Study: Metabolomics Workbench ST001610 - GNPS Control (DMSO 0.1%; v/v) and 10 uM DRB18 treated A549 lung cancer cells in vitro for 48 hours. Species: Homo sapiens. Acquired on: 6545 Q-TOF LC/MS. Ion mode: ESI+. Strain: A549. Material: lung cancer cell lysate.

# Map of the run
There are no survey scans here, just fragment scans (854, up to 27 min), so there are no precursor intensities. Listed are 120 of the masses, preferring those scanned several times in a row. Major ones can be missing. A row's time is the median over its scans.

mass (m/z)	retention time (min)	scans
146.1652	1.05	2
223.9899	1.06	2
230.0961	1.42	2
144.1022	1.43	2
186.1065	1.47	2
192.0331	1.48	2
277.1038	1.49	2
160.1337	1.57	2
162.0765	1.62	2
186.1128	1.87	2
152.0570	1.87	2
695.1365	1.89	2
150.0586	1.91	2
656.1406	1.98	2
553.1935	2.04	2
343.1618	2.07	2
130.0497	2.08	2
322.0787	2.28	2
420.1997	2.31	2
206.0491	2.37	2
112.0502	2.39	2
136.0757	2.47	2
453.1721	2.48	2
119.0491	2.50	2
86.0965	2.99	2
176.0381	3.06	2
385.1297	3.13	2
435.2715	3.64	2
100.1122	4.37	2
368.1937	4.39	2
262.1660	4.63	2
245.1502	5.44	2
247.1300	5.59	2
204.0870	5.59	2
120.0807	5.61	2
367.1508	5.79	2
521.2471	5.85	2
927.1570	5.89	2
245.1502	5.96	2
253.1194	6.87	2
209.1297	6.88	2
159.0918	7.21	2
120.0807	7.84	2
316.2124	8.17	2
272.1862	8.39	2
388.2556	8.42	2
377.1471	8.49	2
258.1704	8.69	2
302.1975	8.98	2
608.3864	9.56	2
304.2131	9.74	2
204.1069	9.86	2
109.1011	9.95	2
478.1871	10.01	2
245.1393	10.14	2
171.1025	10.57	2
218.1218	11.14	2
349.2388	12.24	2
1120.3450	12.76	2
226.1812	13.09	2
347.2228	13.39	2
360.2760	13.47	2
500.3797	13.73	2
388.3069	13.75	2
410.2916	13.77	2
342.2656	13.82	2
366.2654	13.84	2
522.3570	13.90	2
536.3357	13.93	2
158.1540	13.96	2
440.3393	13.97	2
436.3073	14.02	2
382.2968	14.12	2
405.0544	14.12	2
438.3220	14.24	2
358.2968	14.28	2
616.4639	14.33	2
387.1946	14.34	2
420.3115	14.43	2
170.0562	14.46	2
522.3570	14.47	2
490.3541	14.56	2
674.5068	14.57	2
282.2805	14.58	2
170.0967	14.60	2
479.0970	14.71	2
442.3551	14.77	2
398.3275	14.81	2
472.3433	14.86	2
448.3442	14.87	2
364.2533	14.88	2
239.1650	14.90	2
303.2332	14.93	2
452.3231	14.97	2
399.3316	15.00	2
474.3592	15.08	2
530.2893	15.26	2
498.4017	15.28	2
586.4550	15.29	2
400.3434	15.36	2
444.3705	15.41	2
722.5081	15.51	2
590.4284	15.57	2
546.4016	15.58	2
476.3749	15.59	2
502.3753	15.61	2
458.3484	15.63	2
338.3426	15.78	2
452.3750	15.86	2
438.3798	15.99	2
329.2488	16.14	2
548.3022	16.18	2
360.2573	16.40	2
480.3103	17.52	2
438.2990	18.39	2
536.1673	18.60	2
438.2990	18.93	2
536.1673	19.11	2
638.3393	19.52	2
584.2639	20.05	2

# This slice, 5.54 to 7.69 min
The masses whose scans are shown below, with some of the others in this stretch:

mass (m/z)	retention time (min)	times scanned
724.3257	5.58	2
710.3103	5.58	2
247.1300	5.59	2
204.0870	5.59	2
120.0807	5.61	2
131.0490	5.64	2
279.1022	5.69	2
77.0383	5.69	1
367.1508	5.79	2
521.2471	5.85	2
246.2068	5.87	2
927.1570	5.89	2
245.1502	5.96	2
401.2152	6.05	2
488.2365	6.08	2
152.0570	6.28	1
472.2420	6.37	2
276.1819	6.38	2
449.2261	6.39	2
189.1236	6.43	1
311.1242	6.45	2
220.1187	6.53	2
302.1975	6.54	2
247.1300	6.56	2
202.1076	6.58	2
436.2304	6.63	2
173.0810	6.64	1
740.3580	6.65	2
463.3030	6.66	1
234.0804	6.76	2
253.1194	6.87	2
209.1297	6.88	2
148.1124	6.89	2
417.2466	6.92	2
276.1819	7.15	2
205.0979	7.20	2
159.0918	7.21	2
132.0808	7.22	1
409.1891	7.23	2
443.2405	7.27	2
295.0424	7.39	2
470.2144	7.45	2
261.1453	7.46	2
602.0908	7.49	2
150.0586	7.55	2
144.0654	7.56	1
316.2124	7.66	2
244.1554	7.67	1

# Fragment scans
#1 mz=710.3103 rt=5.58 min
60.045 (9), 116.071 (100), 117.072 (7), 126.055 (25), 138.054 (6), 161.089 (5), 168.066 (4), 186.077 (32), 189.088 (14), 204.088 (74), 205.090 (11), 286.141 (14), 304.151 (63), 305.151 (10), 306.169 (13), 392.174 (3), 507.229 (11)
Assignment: Likely formula C28H47N5O16 ([M+H]+, ion C28H48N5O16+).
Fragment ions: 507.229 = C20H35N4O11+ | 306.169 = C17H24NO4+ | 304.151 = C12H22N3O6+ | 189.088 = C7H13N2O4+ | 186.077 = C9H8N5+ | 138.054 = C7H8NO2+ | 126.055 = C6H8NO2+ | 116.071 = C5H10NO2+ | 60.045 = C2H6NO+

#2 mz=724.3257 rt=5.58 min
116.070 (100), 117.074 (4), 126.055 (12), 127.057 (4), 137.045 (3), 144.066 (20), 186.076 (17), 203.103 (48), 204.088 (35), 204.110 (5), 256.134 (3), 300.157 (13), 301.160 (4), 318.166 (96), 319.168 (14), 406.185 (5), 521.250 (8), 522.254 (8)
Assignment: Small ions: 144.066 C6H10NO3+, 126.055 C6H8NO2+, 116.070 C5H10NO2+. No confident formula. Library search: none.

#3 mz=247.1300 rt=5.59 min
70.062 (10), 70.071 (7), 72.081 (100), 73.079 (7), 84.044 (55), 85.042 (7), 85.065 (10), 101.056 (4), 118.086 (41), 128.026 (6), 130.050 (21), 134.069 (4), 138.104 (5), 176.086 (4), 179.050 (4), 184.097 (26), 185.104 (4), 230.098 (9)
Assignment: Tentatively gamma-glutamylvaline, CC(C)C(NC(=O)CCC(N)C(=O)O)C(=O)O (C10H18N2O5, [M+H]+).
Structure candidates for C10H18N2O5 [M+H]+, most likely first: gamma-glutamylvaline, CC(C)C(NC(=O)CCC(N)C(=O)O)C(=O)O (68%) | 2-amino-5-[[(1S)-1-carboxybutyl]amino]-5-oxopentanoic acid, CCCC(NC(=O)CCC(N)C(=O)O)C(=O)O (4%) | none of these (28%)
Fragment ions: 184.097 = C9H14NO3+ (loss of CH5NO2) | 130.050 = C5H8NO3+ | 118.086 = C5H12NO2+ | 85.065 = C5H9O+ | 84.044 = C4H6NO+ | 72.081 = C4H10N+

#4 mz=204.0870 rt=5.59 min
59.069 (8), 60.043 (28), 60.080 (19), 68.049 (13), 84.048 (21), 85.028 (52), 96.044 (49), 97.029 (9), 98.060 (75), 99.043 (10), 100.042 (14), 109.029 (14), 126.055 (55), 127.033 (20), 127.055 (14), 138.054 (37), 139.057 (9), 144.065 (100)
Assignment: The ion is C8H14NO5+.
Fragment ions: 144.065 = C6H10NO3+ (loss of C2H4O2) | 138.054 = C7H8NO2+ | 126.055 = C6H8NO2+ (loss of C2H6O3) | 99.043 = C5H7O2+ | 98.060 = C5H8NO+ | 97.029 = C5H5O2+ | 96.044 = C5H6NO+ | 85.028 = C4H5O2+ | 68.049 = C4H6N+ | 60.080 = C3H10N+

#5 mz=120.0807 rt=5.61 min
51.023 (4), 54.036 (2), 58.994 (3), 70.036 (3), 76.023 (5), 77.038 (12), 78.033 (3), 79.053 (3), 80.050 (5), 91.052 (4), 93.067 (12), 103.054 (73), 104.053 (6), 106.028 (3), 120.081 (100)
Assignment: Best ion formula, uncertain: C8H10N+. May be an in-source fragment.
Fragment ions: 120.081 = precursor | 103.054 = C8H7+ (loss of NH3) | 80.050 = C5H6N+ (loss of C3H4) | 77.038 = C6H5+ (loss of C2H5N) | 51.023 = C4H3+ (loss of C4H7N)

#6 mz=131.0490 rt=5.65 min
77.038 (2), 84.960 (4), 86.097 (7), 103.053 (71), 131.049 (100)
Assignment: The ion is C9H7O+.
Fragment ions: 131.049 = precursor | 103.053 = C8H7+ (loss of CO)

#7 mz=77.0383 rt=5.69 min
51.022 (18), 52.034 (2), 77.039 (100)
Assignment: Best ion formula, uncertain: C6H5+.
Fragment ions: 77.039 = precursor | 51.022 = C4H3+ (loss of C2H2)

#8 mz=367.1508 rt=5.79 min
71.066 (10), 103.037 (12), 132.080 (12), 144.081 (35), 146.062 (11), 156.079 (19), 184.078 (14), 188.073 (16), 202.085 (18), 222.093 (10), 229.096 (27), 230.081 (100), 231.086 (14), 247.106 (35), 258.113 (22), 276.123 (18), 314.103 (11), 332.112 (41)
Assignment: Likely 1-beta-D-Glucopyranosyl-L-tryptophan, NC(Cc1cn(C2OC(CO)C(O)C(O)C2O)c2ccccc12)C(=O)O or a close isomer (C17H22N2O7, [M+H]+).
Fragment ions: 332.112 = C17H18NO6+ (loss of H2O + NH3) | 314.103 = C17H16NO5+ (loss of 2 H2O + NH3) | 276.123 = C15H18NO4+ (loss of C2H5NO3) | 258.113 = C15H16NO3+ | 247.106 = C13H15N2O3+ | 230.081 = C13H12NO3+ | 229.096 = C13H13N2O2+ | 202.085 = C12H12NO2+ | 144.081 = C10H10N+ | 132.080 = C9H10N+

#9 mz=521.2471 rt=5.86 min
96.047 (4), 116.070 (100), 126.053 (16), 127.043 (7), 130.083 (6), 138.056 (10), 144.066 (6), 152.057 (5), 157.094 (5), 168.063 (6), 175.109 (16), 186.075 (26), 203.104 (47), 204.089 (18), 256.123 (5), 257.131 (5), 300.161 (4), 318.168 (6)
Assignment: Likely formula C21H36N4O11 ([M+H]+, ion C21H37N4O11+).
Fragment ions: 318.168 = C18H24NO4+ | 300.161 = C18H22NO3+ | 204.089 = C11H12N2O2+• | 203.104 = C11H13N3O+• | 186.075 = C8H12NO4+ | 175.109 = C7H15N2O3+ | 144.066 = C6H10NO3+ | 126.053 = C4H6N4O+• | 116.070 = C5H10NO2+

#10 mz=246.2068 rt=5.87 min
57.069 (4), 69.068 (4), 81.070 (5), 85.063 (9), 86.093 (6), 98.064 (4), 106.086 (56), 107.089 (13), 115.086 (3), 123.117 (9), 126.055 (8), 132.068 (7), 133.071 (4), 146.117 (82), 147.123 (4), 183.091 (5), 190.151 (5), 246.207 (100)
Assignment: Likely formula C13H27NO3 ([M+H]+, ion C13H28NO3+). A better scan would help confirm this.
Fragment ions: 246.207 = precursor | 146.117 = C7H16NO2+ | 123.117 = C9H15+ | 106.086 = C4H12NO2+ | 81.070 = C6H9+ | 57.069 = C4H9+

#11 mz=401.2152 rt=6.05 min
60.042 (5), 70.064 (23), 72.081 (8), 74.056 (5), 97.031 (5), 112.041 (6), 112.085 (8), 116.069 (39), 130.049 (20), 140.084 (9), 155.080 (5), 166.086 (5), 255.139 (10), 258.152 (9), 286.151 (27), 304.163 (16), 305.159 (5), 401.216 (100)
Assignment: Likely formula C16H28N6O6 ([M+H]+, ion C16H29N6O6+). Likely class: Polypeptides. A better scan would help confirm this.
Fragment ions: 401.216 = precursor | 305.159 = C15H21N4O3+ | 286.151 = C11H20N5O4+ | 166.086 = C9H12NO2+ | 155.080 = C7H11N2O2+ | 130.049 = C5H8NO3+ | 72.081 = C4H10N+ | 70.064 = C4H8N+

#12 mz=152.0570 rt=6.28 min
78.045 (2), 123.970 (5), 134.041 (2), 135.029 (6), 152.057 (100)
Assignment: Best ion formula, uncertain: C5H6N5O+. A better scan would help confirm this.

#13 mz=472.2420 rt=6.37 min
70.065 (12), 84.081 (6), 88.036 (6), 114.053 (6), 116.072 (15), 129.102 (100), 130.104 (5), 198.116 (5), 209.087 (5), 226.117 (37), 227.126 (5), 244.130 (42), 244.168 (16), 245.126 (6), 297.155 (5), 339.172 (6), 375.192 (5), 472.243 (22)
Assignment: Tentatively CC(=O)NC(C)C(=O)NC(CC(=O)O)C(=O)NC(CCCCN)C(=O)N1CCCC1C(=O)O or a related isomer (C20H33N5O8, [M+H]+).
Fragment ions: 472.243 = precursor | 244.130 = C10H18N3O4+ | 227.126 = C12H19O4+ | 226.117 = C10H16N3O3+ | 209.087 = C5H13N4O5+ | 129.102 = C6H13N2O+ | 84.081 = C5H10N+ | 70.065 = C4H8N+

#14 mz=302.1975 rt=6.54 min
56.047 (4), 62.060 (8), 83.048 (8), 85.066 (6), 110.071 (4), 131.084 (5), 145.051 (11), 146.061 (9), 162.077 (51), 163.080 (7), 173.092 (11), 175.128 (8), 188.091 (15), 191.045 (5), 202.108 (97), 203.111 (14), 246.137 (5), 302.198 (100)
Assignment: Tentatively CC1(C)CC(O)CC(C)(C)N1CCOC(=O)CCC(=O)O (C15H27NO5, [M+H]+). A better scan would help confirm this.
Structure candidates for C15H27NO5 [M+H]+, most likely first: CC1(C)CC(O)CC(C)(C)N1CCOC(=O)CCC(=O)O (69%) | none of these (31%)
Fragment ions: 302.198 = precursor | 202.108 = C9H16NO4+ | 188.091 = C8H14NO4+ | 145.051 = C9H7NO+• | 62.060 = C2H8NO+

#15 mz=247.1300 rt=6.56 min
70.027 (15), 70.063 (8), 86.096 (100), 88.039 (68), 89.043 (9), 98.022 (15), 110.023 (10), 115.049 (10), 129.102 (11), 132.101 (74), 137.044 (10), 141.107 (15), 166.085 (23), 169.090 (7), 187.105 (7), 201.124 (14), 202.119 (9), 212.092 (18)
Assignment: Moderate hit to aspartylleucine, CC(C)CC(NC(=O)C(N)CC(=O)O)C(=O)O; C10H18N2O5 as [M+H]+. The formula is firmer than the structure.
Fragment ions: 212.092 = C10H14NO4+ (loss of H2O + NH3) | 201.124 = C9H17N2O3+ (loss of CH2O2) | 166.085 = C9H12NO2+ | 132.101 = C6H14NO2+ | 129.102 = C6H13N2O+ | 115.049 = C4H7N2O2+ | 110.023 = C5H4NO2+ | 88.039 = C3H6NO2+ | 86.096 = C5H12N+

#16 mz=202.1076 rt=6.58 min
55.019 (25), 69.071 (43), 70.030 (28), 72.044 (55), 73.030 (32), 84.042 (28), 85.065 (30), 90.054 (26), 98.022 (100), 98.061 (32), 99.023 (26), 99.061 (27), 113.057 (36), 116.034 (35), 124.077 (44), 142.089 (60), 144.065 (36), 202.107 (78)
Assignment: Likely pantothenic acid, CC(C)(CO)C(O)C(=O)NCCC(=O)O (C9H17NO5, [M+H-H2O]+).

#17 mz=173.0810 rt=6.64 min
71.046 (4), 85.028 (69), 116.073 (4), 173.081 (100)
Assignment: Likely formula C8H12O4 ([M+H]+, ion C8H13O4+).
Structure candidates for C8H12O4 [M+H]+, most likely first: (5-oxooxolan-3-yl) 2-methylpropanoate, CC(C)C(=O)OC1COC(=O)C1 (11%) | (2-oxooxolan-3-yl) 2-methylpropanoate, CC(C)C(=O)OC1CCOC1=O (6%) | none of these (83%)
Fragment ions: 173.081 = precursor | 85.028 = C4H5O2+ (loss of C4H8O2)

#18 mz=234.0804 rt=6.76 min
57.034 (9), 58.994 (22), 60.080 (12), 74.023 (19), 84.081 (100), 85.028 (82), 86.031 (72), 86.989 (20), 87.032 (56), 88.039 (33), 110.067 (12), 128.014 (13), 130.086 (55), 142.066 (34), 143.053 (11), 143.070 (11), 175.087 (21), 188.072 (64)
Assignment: Likely formula C9H15NO4S ([M+H]+, ion C9H16NO4S+).
Structure candidates for C9H15NO4S [M+H]+, most likely first: CC(C)CC1(C(=O)O)NC(C(=O)O)CS1 (in silico) (18%) | none of these (82%)
Fragment ions: 143.053 = C7H11OS+ (loss of C2H5NO3) | 130.086 = C6H12NO2+ | 88.039 = C3H6NO2+ | 86.989 = C3H3OS+ | 85.028 = C4H5O2+ | 84.081 = C5H10N+ | 74.023 = C2H4NO2+ | 60.080 = C3H10N+ | 58.994 = C2H3S+ | 57.034 = C3H5O+

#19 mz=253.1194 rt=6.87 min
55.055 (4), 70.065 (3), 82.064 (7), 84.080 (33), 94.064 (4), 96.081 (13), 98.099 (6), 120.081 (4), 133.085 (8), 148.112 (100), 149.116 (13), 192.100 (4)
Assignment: Best ion formula, uncertain: C12H17N2O4+.
Fragment ions: 148.112 = C10H14N+ | 133.085 = C6H13O3+ | 120.081 = C8H10N+ | 96.081 = C6H10N+ | 84.080 = C5H10N+ | 82.064 = C5H8N+

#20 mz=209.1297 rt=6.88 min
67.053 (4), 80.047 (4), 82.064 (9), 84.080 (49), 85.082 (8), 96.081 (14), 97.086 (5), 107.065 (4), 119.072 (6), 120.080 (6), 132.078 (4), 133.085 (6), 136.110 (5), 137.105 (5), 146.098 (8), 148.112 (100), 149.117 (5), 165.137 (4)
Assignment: Small ions: 148.112 C10H14N+, 96.081 C6H10N+, 84.080 C5H10N+. Tentative formulas, best first: C11H17N2O2+, score 0.46. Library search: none.

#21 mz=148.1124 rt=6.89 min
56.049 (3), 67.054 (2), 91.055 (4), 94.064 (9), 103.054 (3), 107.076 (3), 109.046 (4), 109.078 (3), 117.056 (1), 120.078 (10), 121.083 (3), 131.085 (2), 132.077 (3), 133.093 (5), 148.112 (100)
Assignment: Likely formula C10H13N ([M+H]+, ion C10H14N+).

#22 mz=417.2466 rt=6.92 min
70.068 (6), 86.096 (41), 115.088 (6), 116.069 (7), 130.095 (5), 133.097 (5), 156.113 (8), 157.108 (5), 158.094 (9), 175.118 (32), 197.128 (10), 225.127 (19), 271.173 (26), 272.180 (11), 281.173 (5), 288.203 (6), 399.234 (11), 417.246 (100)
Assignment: Likely formula C17H32N6O6 ([M+H]+, ion C17H33N6O6+).
Fragment ions: 417.246 = precursor | 399.234 = C17H31N6O5+ (loss of H2O) | 288.203 = C12H26N5O3+ | 271.173 = C7H23N6O5+ | 197.128 = C10H17N2O2+ | 175.118 = C6H15N4O2+ | 157.108 = C6H13N4O+ | 156.113 = C7H14N3O+ | 133.097 = C5H13N2O2+ | 86.096 = C5H12N+

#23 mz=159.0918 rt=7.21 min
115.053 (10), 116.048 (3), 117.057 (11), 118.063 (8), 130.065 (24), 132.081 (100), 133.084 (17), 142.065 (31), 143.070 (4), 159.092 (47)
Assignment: Likely formula C10H10N2 ([M+H]+, ion C10H11N2+).
Structure candidates for C10H10N2 [M+H]+, most likely first: 1,2,3,4-tetrahydropyrrolo[2,3-b]indole, c1ccc2c3c([nH]c2c1)NCC3 (29%) | 4-(1H-pyridin-4-ylidene)-1H-pyridine, C1=CC(=C2C=CNC=C2)C=CN1 (7%) | 3-(aziridin-2-yl)-1H-indole, c1ccc2c(C3CN3)c[nH]c2c1 (5%) | 1,2,3,4-tetrahydropyrrolo[3,4-b]indole, c1ccc2c3c([nH]c2c1)CNC3 (5%) | 2-(1H-indol-3-yl)ethanimine, N=CCc1c[nH]c2ccccc12 (4%) | none of these (50%)
Fragment ions: 159.092 = precursor | 142.065 = C10H8N+ (loss of NH3) | 132.081 = C9H10N+ (loss of HCN) | 130.065 = C9H8N+ (loss of CH3N) | 117.057 = C8H7N+• | 115.053 = C9H7+ (loss of CH4N2)

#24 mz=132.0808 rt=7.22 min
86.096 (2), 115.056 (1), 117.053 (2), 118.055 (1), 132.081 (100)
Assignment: Best ion formula, uncertain: C9H10N+. A better scan would help confirm this.

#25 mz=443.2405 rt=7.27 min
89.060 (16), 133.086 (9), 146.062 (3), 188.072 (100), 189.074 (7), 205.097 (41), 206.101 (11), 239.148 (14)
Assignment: Small ions: 133.086 C6H13O3+, 89.060 C4H9O2+. No confident formula. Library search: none.

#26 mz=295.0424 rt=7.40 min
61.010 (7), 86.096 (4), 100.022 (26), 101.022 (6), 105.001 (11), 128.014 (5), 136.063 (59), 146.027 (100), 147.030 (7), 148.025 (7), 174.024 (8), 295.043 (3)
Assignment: Best ion formula, uncertain: C9H15N2O5S2+. Likely class: Carboxylic acids and derivatives.
Structure candidates for C9H14N2O5S2 [M+H]+, most likely first: CC1(C(=O)NC(CS)C(=O)O)NC(C(=O)O)CS1 (in silico) (7%) | O=C(O)C(CS)NC(=O)C1CSCC(C(=O)O)N1 (in silico) (3%) | none of these (90%)
Fragment ions: 295.043 = precursor | 148.025 = C5H10NS2+ | 146.027 = C5H8NO2S+ | 136.063 = C7H8N2O+• | 105.001 = C3H5O2S+ | 101.022 = C4H5O3+ | 100.022 = C4H6NS+ | 86.096 = C5H12N+ | 61.010 = C2H5S+

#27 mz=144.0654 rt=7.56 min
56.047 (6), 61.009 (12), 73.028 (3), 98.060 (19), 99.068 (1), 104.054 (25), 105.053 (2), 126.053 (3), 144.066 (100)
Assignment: The ion is C6H10NO3+. A better scan would help confirm this.

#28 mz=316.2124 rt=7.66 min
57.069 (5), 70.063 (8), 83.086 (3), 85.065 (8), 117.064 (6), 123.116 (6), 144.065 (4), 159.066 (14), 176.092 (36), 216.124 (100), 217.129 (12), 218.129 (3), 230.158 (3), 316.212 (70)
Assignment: Tentatively COC(=O)CCC(=O)OCCN1C(C)(C)CC(O)CC1(C)C (C16H29NO5, [M+H]+).
Structure candidates for C16H29NO5 [M+H]+, most likely first: COC(=O)CCC(=O)OCCN1C(C)(C)CC(O)CC1(C)C (62%) | C=C(CC(=O)OC)OOCCN1C(C)(C)CC(O)CC1(C)C (6%) | COC(=O)CCC(=O)OCCN1C(C)(C)CCC(O)C1(C)C (3%) | none of these (29%)
Fragment ions: 316.212 = precursor | 216.124 = C10H18NO4+ | 176.092 = C7H14NO4+ | 159.066 = C7H11O4+ | 144.065 = C6H10NO3+ | 123.116 = C9H15+ | 85.065 = C5H9O+ | 57.069 = C4H9+

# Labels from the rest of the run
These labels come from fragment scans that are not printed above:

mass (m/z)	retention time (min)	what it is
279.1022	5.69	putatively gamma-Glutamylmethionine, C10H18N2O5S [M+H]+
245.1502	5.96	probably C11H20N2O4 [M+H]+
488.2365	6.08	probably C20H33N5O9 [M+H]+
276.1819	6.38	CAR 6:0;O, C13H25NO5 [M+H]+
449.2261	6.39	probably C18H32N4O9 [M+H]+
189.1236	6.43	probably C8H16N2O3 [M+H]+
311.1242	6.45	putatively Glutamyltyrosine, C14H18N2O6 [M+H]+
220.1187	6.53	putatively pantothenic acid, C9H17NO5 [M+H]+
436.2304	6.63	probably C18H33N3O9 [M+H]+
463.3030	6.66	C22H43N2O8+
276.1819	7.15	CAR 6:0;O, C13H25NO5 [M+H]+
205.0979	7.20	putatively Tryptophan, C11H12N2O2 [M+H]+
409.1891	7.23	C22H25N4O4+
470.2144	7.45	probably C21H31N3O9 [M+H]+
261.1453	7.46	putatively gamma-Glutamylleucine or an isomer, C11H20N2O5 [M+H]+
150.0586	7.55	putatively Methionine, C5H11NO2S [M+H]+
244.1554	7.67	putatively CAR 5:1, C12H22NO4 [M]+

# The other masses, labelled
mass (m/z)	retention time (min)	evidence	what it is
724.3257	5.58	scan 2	unlabelled
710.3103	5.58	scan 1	probably C28H47N5O16 [M+H]+
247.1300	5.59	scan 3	tentatively gamma-glutamylvaline, C10H18N2O5 [M+H]+
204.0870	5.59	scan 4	C8H14NO5+
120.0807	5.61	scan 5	tentatively C8H10N+
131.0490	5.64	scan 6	C9H7O+
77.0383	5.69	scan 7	tentatively C6H5+
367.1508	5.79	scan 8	likely 1-beta-D-Glucopyranosyl-L-tryptophan or an isomer, C17H22N2O7 [M+H]+
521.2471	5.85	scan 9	probably C21H36N4O11 [M+H]+
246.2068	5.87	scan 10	probably C13H27NO3 [M+H]+
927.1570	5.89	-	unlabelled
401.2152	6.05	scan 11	probably C16H28N6O6 [M+H]+
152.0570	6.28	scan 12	tentatively C5H6N5O+
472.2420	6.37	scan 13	tentatively CC(=O)NC(C)C(=O)NC(CC(=O)O)C(=O)NC(CCCCN)C(=O)N1CCCC1C(=O)O or an isomer, C20H33N5O8 [M+H]+
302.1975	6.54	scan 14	tentatively CC1(C)CC(O)CC(C)(C)N1CCOC(=O)CCC(=O)O, C15H27NO5 [M+H]+, usually a lab contaminant
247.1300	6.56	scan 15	tentatively aspartylleucine or an isomer, C10H18N2O5 [M+H]+
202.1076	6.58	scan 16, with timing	probably [M+H-H2O]+ of the molecule that gives 220.1187 (putatively pantothenic acid)
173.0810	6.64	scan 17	probably C8H12O4 [M+H]+
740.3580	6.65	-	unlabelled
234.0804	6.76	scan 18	probably C9H15NO4S [M+H]+
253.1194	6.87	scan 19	tentatively C12H17N2O4+
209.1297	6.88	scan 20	unlabelled
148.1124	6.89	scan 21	probably C10H13N [M+H]+
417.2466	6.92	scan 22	probably C17H32N6O6 [M+H]+
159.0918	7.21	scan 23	probably C10H10N2 [M+H]+
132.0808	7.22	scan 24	tentatively C9H10N+
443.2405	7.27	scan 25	unlabelled
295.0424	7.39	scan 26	tentatively C9H15N2O5S2+
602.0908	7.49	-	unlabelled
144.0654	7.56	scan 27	probably C6H10NO3+
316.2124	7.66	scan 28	tentatively COC(=O)CCC(=O)OCCN1C(C)(C)CC(O)CC1(C)C, C16H29NO5 [M+H]+, usually a lab contaminant

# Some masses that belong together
- At 6.53 min, 2 masses probably come from one molecule, putatively pantothenic acid (C9H17NO5): 220.1187 [M+H]+ and 202.1076 [M+H-H2O]+.